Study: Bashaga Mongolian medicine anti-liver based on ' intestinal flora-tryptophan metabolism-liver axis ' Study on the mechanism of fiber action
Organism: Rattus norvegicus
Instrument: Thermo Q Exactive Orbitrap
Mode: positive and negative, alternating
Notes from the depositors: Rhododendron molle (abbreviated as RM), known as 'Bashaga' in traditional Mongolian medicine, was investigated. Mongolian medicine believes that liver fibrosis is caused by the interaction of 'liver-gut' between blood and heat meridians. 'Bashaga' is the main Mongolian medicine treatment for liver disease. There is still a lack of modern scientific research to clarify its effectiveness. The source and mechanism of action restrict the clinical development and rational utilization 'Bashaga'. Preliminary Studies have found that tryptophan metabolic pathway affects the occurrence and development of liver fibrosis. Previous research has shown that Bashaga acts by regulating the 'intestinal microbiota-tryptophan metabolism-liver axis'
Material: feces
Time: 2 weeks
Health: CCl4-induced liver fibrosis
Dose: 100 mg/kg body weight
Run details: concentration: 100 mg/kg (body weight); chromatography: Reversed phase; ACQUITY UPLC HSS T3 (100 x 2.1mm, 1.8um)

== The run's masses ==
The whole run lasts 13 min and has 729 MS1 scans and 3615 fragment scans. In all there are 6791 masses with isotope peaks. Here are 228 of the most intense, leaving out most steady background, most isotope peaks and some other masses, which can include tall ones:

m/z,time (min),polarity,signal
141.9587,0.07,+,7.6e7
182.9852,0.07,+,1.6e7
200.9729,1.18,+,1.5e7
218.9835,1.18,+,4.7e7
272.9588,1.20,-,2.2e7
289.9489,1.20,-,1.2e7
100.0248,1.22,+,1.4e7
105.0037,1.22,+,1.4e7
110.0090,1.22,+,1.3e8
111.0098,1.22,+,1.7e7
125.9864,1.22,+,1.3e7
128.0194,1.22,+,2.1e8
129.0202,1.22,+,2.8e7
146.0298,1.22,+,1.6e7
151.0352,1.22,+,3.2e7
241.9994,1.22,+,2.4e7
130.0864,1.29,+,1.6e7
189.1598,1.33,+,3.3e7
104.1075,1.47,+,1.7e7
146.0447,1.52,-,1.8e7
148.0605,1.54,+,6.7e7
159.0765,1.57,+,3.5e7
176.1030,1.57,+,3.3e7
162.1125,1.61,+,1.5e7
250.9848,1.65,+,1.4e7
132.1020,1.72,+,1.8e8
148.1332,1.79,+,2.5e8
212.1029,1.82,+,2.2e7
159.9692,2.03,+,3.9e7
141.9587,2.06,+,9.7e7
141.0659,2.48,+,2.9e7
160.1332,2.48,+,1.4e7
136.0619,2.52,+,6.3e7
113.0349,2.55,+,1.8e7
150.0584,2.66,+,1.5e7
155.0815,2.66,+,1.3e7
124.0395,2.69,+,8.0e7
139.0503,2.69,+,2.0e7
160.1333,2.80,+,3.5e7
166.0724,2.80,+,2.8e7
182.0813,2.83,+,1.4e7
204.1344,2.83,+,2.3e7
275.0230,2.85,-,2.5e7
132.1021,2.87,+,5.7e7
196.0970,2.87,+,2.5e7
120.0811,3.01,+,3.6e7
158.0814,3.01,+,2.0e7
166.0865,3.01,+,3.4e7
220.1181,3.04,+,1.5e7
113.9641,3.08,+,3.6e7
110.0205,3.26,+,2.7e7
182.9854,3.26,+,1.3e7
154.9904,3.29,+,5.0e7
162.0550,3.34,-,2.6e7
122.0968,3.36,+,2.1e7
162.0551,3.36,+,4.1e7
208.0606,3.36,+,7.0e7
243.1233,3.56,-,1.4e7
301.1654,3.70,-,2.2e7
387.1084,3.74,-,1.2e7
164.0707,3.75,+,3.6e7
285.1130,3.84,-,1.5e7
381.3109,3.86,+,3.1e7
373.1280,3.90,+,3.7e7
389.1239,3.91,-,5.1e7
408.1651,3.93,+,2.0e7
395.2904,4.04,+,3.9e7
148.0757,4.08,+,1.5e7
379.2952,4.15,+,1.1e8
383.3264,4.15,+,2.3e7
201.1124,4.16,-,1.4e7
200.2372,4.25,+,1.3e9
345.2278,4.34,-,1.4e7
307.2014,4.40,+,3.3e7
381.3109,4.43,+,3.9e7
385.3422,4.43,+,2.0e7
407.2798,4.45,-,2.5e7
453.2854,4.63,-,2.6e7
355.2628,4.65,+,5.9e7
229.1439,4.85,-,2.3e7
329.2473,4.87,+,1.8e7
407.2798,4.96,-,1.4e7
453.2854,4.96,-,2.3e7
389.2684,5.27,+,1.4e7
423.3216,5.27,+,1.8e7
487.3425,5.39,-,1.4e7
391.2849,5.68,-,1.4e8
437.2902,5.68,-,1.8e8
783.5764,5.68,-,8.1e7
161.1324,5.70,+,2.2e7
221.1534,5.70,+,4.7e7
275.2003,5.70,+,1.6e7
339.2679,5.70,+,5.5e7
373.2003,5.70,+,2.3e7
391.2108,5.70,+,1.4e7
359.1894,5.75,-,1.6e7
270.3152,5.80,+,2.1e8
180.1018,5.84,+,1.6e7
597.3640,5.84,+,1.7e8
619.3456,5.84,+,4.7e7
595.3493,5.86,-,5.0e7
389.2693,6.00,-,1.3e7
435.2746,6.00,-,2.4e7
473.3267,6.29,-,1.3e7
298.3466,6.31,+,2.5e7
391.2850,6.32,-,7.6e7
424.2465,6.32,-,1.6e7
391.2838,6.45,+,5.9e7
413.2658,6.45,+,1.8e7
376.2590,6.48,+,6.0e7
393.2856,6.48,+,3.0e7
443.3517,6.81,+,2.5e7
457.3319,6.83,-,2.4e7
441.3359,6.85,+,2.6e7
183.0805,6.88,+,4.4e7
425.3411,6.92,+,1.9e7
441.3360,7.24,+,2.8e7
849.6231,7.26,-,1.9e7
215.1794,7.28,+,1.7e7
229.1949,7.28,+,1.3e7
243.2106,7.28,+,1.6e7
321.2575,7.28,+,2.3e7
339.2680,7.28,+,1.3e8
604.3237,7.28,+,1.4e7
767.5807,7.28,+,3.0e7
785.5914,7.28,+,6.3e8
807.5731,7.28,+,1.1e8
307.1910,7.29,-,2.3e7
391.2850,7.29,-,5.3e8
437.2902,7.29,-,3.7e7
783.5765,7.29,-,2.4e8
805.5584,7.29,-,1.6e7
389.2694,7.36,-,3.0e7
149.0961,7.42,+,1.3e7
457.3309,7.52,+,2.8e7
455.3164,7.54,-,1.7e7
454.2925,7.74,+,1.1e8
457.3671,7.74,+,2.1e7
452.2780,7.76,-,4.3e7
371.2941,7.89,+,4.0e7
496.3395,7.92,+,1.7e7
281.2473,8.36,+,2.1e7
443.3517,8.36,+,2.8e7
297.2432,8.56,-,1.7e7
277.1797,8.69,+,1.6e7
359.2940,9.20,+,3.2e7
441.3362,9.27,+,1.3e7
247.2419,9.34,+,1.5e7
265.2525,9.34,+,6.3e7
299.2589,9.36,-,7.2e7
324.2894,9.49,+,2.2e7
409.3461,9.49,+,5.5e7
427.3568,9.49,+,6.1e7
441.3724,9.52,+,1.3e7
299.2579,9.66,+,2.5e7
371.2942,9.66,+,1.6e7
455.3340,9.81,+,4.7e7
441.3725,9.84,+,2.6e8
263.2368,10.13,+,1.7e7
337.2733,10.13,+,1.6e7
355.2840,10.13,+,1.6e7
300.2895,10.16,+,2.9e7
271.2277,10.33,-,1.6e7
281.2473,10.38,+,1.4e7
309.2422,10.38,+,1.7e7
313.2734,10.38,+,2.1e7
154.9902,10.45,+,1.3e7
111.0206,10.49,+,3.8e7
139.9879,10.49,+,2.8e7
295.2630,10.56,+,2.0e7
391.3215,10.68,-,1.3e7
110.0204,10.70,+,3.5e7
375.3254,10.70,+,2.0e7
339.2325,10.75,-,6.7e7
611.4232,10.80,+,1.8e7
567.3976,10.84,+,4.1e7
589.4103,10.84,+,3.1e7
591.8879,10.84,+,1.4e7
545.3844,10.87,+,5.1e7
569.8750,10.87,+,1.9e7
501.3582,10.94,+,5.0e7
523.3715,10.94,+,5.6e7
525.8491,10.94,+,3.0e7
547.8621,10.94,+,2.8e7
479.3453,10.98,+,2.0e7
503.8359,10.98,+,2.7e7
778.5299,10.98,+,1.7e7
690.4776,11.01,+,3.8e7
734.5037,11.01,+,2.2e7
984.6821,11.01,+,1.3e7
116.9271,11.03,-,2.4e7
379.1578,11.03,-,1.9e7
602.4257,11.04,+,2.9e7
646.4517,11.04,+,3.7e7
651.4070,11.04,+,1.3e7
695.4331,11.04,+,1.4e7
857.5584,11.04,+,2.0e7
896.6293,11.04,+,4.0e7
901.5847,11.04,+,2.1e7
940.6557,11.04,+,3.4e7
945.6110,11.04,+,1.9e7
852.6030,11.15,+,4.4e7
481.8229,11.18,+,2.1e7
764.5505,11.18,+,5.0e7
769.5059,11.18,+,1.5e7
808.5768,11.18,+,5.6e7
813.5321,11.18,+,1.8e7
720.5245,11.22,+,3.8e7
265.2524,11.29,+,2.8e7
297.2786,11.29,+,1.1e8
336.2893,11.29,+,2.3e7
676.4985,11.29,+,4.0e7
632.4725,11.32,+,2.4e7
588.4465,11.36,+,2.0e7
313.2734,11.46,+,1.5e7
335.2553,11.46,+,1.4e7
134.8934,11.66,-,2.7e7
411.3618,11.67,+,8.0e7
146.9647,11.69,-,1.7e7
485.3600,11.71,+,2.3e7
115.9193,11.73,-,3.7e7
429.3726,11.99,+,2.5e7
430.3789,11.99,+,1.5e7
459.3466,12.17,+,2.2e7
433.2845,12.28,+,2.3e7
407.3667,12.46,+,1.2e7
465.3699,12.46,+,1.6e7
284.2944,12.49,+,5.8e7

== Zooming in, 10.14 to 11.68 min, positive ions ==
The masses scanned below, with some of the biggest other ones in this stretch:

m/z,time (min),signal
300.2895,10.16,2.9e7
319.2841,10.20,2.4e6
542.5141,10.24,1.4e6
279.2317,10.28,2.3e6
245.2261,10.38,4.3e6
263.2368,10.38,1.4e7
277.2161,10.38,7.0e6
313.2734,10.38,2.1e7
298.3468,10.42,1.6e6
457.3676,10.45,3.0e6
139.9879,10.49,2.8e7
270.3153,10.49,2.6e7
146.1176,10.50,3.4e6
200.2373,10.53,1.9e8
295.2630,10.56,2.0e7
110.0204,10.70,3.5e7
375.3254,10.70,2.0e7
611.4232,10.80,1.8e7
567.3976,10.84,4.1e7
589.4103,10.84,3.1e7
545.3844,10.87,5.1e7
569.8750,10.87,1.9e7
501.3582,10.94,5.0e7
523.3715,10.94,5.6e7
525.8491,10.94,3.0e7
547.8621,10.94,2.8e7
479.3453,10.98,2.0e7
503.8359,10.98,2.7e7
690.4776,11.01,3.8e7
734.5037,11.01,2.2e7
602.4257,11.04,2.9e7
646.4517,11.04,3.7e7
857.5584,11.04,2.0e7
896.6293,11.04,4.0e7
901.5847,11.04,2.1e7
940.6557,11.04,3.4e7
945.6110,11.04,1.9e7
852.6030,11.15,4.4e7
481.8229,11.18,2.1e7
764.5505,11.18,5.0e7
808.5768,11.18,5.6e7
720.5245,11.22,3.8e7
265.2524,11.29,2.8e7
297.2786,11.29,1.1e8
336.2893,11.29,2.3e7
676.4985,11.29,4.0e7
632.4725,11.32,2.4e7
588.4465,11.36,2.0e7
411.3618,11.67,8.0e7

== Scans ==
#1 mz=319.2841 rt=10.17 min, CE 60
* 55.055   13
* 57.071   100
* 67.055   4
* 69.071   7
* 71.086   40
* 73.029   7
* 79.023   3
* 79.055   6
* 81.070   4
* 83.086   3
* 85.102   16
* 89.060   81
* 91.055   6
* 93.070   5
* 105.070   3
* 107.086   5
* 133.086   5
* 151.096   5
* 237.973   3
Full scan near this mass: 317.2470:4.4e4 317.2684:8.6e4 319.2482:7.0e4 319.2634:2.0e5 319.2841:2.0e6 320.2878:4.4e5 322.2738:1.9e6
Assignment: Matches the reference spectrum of Triethylene Glycol Monododecyl Ether. Formula C18H38O4, ion [M+H]+, structure CCCCCCCCCCCCOCCOCCOCCO. The spectrum does not place double bonds or branches.
Peak formulas, by exact mass: 151.096 C6H15O4+; 85.102 C6H13+; 71.086 C5H11+; 69.071 C5H9+; 57.071 C4H9+

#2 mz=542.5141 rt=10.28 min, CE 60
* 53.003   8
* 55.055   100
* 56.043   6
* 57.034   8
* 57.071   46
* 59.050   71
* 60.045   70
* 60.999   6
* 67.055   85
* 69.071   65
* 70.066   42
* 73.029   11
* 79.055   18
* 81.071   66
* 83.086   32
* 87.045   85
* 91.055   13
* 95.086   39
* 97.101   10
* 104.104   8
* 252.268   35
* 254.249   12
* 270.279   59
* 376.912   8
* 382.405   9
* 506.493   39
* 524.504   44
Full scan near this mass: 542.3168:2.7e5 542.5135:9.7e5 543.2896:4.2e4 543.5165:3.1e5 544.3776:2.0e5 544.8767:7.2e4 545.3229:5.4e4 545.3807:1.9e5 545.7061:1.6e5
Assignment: Likely formula C33H67NO4 ([M+H]+, ion C33H68NO4+). Likely class: Sphingolipids.
Peak formulas, by exact mass: 254.249 C16H32NO+; 97.101 C7H13+; 95.086 C7H11+; 91.055 C7H7+; 87.045 C4H7O2+; 83.086 C6H11+; 81.071 C6H9+; 79.055 C6H7+; 73.029 C3H5O2+; 70.066 C4H8N+; 69.071 C5H9+; 67.055 C5H7+; 60.045 C2H6NO+; 59.050 C3H7O+; 57.071 C4H9+; 57.034 C3H5O+; 55.055 C4H7+; 53.003 C3HO+

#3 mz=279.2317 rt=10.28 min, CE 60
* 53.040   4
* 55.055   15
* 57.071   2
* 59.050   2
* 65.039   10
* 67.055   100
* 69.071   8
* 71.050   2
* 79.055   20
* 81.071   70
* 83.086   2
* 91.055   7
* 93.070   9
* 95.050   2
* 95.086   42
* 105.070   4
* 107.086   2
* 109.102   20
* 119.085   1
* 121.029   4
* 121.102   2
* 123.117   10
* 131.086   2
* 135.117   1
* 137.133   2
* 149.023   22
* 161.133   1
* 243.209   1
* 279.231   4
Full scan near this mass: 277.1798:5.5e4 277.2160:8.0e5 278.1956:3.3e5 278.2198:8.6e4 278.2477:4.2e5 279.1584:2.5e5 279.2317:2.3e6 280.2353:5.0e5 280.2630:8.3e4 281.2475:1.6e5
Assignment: Composition C18H31O2+; not identified further. Likely class: Fatty Acyls.
Peak formulas, by exact mass: 279.231 C18H31O2+ (precursor); 123.117 C9H15+; 109.102 C8H13+; 95.086 C7H11+; 93.070 C7H9+; 91.055 C7H7+; 81.071 C6H9+; 79.055 C6H7+; 69.071 C5H9+; 67.055 C5H7+; 65.039 C5H5+; 55.055 C4H7+

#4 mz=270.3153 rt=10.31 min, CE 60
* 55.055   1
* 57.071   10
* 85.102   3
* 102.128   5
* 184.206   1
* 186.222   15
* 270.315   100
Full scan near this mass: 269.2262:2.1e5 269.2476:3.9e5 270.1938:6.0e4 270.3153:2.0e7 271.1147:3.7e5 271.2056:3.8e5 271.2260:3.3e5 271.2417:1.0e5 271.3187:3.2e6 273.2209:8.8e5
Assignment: Composition C18H40N+; not identified further. Likely class: Organonitrogen compounds.
Peak formulas, by exact mass: 270.315 C18H40N+ (precursor); 186.222 C12H28N+; 102.128 C6H16N+; 85.102 C6H13+; 57.071 C4H9+; 55.055 C4H7+

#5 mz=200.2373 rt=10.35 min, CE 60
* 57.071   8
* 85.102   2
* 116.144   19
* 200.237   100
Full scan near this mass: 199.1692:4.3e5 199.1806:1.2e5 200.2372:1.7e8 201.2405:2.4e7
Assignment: Composition C13H30N+; not identified further. Likely class: Organonitrogen compounds.
Peak formulas, by exact mass: 200.237 C13H30N+ (precursor); 116.144 C7H18N+; 85.102 C6H13+; 57.071 C4H9+

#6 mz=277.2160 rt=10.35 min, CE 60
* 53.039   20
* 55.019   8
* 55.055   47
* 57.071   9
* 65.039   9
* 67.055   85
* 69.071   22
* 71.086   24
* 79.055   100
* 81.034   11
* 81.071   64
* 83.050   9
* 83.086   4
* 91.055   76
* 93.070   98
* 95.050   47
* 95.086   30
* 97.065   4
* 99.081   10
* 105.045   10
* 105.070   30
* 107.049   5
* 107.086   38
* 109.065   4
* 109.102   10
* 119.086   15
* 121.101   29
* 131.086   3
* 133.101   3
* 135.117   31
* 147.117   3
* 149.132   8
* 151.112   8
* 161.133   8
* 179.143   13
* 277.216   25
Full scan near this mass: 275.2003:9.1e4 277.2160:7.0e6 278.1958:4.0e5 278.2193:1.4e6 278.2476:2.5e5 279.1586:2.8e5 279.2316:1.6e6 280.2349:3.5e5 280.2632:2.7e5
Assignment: Composition C18H29O2+; not identified further. Possibly formed in the source.
Peak formulas, by exact mass: 277.216 C18H29O2+ (precursor); 179.143 C12H19O+; 161.133 C12H17+; 151.112 C10H15O+; 149.132 C11H17+; 135.117 C10H15+; 121.101 C9H13+; 119.086 C9H11+; 109.102 C8H13+; 109.065 C7H9O+; 107.086 C8H11+; 107.049 C7H7O+; 105.070 C8H9+; 99.081 C6H11O+; 97.065 C6H9O+; 95.086 C7H11+; 95.050 C6H7O+; 93.070 C7H9+; 91.055 C7H7+; 83.086 C6H11+; 83.050 C5H7O+; 81.071 C6H9+; 81.034 C5H5O+; 79.055 C6H7+; 71.086 C5H11+; 69.071 C5H9+; 67.055 C5H7+; 65.039 C5H5+; 57.071 C4H9+; 55.055 C4H7+; 55.019 C3H3O+; 53.039 C4H5+

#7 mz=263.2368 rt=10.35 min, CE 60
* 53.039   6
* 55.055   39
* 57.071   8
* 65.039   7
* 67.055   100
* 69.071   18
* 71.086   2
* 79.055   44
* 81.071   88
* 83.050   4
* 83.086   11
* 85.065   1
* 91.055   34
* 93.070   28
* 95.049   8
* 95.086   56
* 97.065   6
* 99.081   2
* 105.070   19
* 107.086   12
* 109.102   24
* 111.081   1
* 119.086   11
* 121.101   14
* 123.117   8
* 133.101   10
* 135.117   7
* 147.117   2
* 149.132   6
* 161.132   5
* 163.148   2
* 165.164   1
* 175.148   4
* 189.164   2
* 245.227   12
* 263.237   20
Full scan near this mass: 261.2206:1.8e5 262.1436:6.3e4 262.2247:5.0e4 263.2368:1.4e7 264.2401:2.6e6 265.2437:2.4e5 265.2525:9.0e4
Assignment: Composition C18H31O+; not identified further. Likely class: Fatty Acyls. Possibly formed in the source.
Peak formulas, by exact mass: 263.237 C18H31O+ (precursor); 245.227 C18H29+; 161.132 C12H17+; 149.132 C11H17+; 135.117 C10H15+; 133.101 C10H13+; 123.117 C9H15+; 121.101 C9H13+; 119.086 C9H11+; 109.102 C8H13+; 107.086 C8H11+; 105.070 C8H9+; 97.065 C6H9O+; 95.086 C7H11+; 95.049 C6H7O+; 93.070 C7H9+; 91.055 C7H7+; 83.086 C6H11+; 83.050 C5H7O+; 81.071 C6H9+; 79.055 C6H7+; 69.071 C5H9+; 67.055 C5H7+; 65.039 C5H5+; 57.071 C4H9+; 55.055 C4H7+; 53.039 C4H5+

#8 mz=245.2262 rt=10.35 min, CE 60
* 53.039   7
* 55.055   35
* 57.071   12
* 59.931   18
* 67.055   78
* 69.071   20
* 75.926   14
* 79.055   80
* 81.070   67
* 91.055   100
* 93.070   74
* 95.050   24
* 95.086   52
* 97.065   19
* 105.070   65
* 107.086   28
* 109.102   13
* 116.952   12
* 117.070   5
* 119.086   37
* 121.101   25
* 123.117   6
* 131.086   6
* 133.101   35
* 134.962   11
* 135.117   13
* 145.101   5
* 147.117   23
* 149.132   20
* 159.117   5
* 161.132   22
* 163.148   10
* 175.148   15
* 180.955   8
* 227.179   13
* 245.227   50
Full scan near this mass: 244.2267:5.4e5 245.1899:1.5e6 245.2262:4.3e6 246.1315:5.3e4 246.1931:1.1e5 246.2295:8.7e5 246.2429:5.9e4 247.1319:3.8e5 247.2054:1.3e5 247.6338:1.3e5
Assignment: Composition C18H29+; not identified further. Possibly formed in the source.
Peak formulas, by exact mass: 245.227 C18H29+ (precursor); 163.148 C12H19+; 159.117 C12H15+; 149.132 C11H17+; 147.117 C11H15+; 135.117 C10H15+; 133.101 C10H13+; 131.086 C10H11+; 123.117 C9H15+; 121.101 C9H13+; 119.086 C9H11+; 117.070 C9H9+; 109.102 C8H13+; 107.086 C8H11+; 105.070 C8H9+; 95.086 C7H11+; 93.070 C7H9+; 91.055 C7H7+; 81.070 C6H9+; 79.055 C6H7+; 69.071 C5H9+; 67.055 C5H7+; 57.071 C4H9+; 55.055 C4H7+; 53.039 C4H5+

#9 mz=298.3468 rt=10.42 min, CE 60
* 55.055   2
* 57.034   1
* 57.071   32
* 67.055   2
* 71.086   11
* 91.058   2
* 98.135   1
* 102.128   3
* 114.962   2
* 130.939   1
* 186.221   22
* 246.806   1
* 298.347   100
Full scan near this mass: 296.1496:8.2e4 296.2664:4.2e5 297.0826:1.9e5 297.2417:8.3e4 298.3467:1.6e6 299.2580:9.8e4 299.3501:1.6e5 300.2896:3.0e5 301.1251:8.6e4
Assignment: Composition C20H44N+; not identified further. Likely class: Organonitrogen compounds.
Peak formulas, by exact mass: 298.347 C20H44N+ (precursor); 102.128 C6H16N+; 71.086 C5H11+; 57.071 C4H9+; 55.055 C4H7+

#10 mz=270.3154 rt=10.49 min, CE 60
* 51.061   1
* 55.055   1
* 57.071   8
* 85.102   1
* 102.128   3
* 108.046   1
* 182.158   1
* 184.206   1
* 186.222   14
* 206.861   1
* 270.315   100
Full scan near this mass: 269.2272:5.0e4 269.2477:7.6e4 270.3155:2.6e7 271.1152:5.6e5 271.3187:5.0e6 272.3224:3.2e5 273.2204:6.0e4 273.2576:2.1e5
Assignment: Composition C18H40N+; not identified further. Likely class: Organonitrogen compounds.
Peak formulas, by exact mass: 270.315 C18H40N+ (precursor); 186.222 C12H28N+; 102.128 C6H16N+; 85.102 C6H13+; 57.071 C4H9+; 55.055 C4H7+

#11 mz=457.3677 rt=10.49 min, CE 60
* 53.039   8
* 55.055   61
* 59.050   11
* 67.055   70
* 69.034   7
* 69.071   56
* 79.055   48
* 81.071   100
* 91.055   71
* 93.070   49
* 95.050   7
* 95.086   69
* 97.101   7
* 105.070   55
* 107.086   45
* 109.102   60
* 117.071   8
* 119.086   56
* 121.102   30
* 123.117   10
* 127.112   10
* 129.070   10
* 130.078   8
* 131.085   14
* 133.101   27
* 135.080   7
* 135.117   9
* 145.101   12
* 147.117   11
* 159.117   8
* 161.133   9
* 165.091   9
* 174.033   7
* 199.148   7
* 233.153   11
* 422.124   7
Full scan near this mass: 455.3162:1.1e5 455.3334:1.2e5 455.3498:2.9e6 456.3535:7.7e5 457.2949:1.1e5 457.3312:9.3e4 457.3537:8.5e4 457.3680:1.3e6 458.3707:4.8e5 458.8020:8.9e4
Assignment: Likely formula C30H48O3 ([M+H]+, ion C30H49O3+). Likely class: Prenol lipids.
Peak formulas, by exact mass: 165.091 C10H13O2+; 161.133 C12H17+; 159.117 C12H15+; 147.117 C11H15+; 145.101 C11H13+; 135.117 C10H15+; 135.080 C9H11O+; 133.101 C10H13+; 131.085 C10H11+; 129.070 C10H9+; 127.112 C8H15O+; 123.117 C9H15+; 121.102 C9H13+; 119.086 C9H11+; 117.071 C9H9+; 109.102 C8H13+; 107.086 C8H11+; 105.070 C8H9+; 97.101 C7H13+; 95.086 C7H11+; 95.050 C6H7O+; 93.070 C7H9+; 91.055 C7H7+; 81.071 C6H9+; 79.055 C6H7+; 69.071 C5H9+; 69.034 C4H5O+; 67.055 C5H7+; 59.050 C3H7O+; 55.055 C4H7+; 53.039 C4H5+

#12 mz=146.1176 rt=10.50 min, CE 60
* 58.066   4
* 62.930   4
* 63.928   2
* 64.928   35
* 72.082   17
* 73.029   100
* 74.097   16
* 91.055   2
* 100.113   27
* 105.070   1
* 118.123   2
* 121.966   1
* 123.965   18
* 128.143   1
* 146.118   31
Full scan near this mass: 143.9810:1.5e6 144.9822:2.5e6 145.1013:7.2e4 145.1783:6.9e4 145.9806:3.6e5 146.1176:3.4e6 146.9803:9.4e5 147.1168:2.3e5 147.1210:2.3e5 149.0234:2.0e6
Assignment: Composition C7H16NO2+; not identified further.
Peak formulas, by exact mass: 146.118 C7H16NO2+ (precursor); 100.113 C6H14N+; 74.097 C4H12N+; 73.029 C3H5O2+; 72.082 C4H10N+

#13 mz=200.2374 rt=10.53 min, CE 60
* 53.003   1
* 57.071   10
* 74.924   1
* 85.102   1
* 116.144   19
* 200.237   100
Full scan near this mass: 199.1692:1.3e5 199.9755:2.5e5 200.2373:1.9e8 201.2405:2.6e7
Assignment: Composition C13H30N+; not identified further. Likely class: Organonitrogen compounds.
Peak formulas, by exact mass: 200.237 C13H30N+ (precursor); 116.144 C7H18N+; 85.102 C6H13+; 57.071 C4H9+

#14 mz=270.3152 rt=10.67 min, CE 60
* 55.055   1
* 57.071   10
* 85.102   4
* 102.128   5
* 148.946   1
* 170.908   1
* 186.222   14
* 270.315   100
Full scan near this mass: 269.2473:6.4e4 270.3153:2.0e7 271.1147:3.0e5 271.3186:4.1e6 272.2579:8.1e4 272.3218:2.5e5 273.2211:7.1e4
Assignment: Composition C18H40N+; not identified further. Likely class: Organonitrogen compounds.
Peak formulas, by exact mass: 270.315 C18H40N+ (precursor); 186.222 C12H28N+; 102.128 C6H16N+; 85.102 C6H13+; 57.071 C4H9+; 55.055 C4H7+

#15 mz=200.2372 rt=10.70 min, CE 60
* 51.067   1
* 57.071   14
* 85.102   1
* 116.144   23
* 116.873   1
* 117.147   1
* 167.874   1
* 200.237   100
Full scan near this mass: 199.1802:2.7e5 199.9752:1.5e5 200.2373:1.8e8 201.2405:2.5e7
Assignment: Composition C13H30N+; not identified further. Likely class: Organonitrogen compounds.
Peak formulas, by exact mass: 200.237 C13H30N+ (precursor); 116.144 C7H18N+; 85.102 C6H13+; 57.071 C4H9+

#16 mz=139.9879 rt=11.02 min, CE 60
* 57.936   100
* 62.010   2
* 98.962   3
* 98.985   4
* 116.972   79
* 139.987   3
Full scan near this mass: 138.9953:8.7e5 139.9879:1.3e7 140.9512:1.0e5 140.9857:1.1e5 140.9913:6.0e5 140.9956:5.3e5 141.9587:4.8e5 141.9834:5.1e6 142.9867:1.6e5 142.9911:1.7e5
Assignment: Likely inorganic or metal-containing ion.

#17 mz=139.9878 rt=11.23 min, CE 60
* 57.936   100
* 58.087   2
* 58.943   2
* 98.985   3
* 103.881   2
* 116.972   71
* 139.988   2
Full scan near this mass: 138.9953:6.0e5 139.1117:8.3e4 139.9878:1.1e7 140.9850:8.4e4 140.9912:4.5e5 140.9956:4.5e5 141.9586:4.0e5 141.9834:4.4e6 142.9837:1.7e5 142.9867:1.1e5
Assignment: Likely inorganic or metal-containing ion.

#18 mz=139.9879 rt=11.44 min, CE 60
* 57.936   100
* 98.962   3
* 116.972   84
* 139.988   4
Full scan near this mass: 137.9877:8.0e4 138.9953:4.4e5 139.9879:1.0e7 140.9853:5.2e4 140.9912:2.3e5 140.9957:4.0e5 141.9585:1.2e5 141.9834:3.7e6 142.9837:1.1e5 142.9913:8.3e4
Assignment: Likely inorganic or metal-containing ion.

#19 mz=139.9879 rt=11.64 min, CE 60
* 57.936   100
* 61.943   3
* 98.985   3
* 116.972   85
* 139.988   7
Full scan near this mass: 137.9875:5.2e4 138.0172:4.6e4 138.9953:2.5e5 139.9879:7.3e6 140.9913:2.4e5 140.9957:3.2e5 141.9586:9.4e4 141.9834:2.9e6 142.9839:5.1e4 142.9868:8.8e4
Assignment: Likely inorganic or metal-containing ion.

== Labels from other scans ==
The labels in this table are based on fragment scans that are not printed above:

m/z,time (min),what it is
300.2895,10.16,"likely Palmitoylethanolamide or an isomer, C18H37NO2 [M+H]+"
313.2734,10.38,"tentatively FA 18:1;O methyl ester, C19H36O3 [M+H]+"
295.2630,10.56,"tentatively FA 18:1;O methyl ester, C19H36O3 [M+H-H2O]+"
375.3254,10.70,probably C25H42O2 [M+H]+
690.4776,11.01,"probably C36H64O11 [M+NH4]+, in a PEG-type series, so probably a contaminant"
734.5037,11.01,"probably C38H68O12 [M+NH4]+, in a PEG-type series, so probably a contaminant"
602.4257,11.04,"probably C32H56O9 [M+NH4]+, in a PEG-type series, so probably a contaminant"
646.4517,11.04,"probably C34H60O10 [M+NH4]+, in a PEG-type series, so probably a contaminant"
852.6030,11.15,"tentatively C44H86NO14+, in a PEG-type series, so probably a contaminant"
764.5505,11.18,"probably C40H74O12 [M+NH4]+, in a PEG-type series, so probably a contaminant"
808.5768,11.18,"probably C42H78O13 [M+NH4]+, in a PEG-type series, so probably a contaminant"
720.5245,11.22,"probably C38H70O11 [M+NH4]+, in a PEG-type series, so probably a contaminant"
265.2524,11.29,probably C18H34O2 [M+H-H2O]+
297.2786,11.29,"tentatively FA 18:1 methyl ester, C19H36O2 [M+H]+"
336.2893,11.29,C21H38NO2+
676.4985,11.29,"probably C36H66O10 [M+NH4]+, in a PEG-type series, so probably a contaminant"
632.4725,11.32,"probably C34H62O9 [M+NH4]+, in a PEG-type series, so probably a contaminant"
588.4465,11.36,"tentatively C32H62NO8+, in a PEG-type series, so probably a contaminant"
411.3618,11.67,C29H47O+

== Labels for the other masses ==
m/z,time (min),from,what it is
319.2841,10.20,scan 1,"putatively Triethylene Glycol Monododecyl Ether or an isomer, C18H38O4 [M+H]+, usually a lab contaminant"
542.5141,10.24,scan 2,probably C33H67NO4 [M+H]+
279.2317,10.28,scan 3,C18H31O2+
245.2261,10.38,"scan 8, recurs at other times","C18H29+ (perhaps background, or a peak's tail)"
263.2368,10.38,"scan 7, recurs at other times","C18H31O+ (perhaps background, or a peak's tail)"
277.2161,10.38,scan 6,C18H29O2+
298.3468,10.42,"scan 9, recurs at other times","C20H44N+ (perhaps background, or a peak's tail)"
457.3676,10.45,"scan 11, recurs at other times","probably C30H48O3 [M+H]+ (perhaps background, or a peak's tail)"
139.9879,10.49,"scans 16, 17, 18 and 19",probably an inorganic or metal-containing ion
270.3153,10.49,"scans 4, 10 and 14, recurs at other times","C18H40N+ (perhaps background, or a peak's tail)"
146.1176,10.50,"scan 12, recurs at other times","C7H16NO2+ (perhaps background, or a peak's tail)"
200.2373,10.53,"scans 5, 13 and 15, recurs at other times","C13H30N+ (perhaps background, or a peak's tail)"
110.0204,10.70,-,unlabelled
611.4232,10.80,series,"likely an ethoxylated polymer, one of a series with steps of C2H4O"
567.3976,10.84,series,"likely an ethoxylated polymer, one of a series with steps of C2H4O"
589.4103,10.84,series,"likely an ethoxylated polymer, one of a series with steps of C2H4O"
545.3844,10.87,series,"likely an ethoxylated polymer, one of a series with steps of C2H4O"
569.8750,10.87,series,"likely an ethoxylated polymer, one of a series with steps of C2H4O"
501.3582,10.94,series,"likely an ethoxylated polymer, one of a series with steps of C2H4O"
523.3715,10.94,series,"likely an ethoxylated polymer, one of a series with steps of C2H4O"
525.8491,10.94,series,"likely an ethoxylated polymer, one of a series with steps of C2H4O"
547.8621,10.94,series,"likely an ethoxylated polymer, one of a series with steps of C2H4O"
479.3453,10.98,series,"likely an ethoxylated polymer, one of a series with steps of C2H4O"
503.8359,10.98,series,"likely an ethoxylated polymer, one of a series with steps of C2H4O"
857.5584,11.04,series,"likely an ethoxylated polymer, one of a series with steps of C2H4O"
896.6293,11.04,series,"likely an ethoxylated polymer, one of a series with steps of C2H4O"
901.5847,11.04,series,"likely an ethoxylated polymer, one of a series with steps of C2H4O"
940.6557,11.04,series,"likely an ethoxylated polymer, one of a series with steps of C2H4O"
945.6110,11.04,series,"likely an ethoxylated polymer, one of a series with steps of C2H4O"
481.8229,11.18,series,"likely an ethoxylated polymer, one of a series with steps of C2H4O"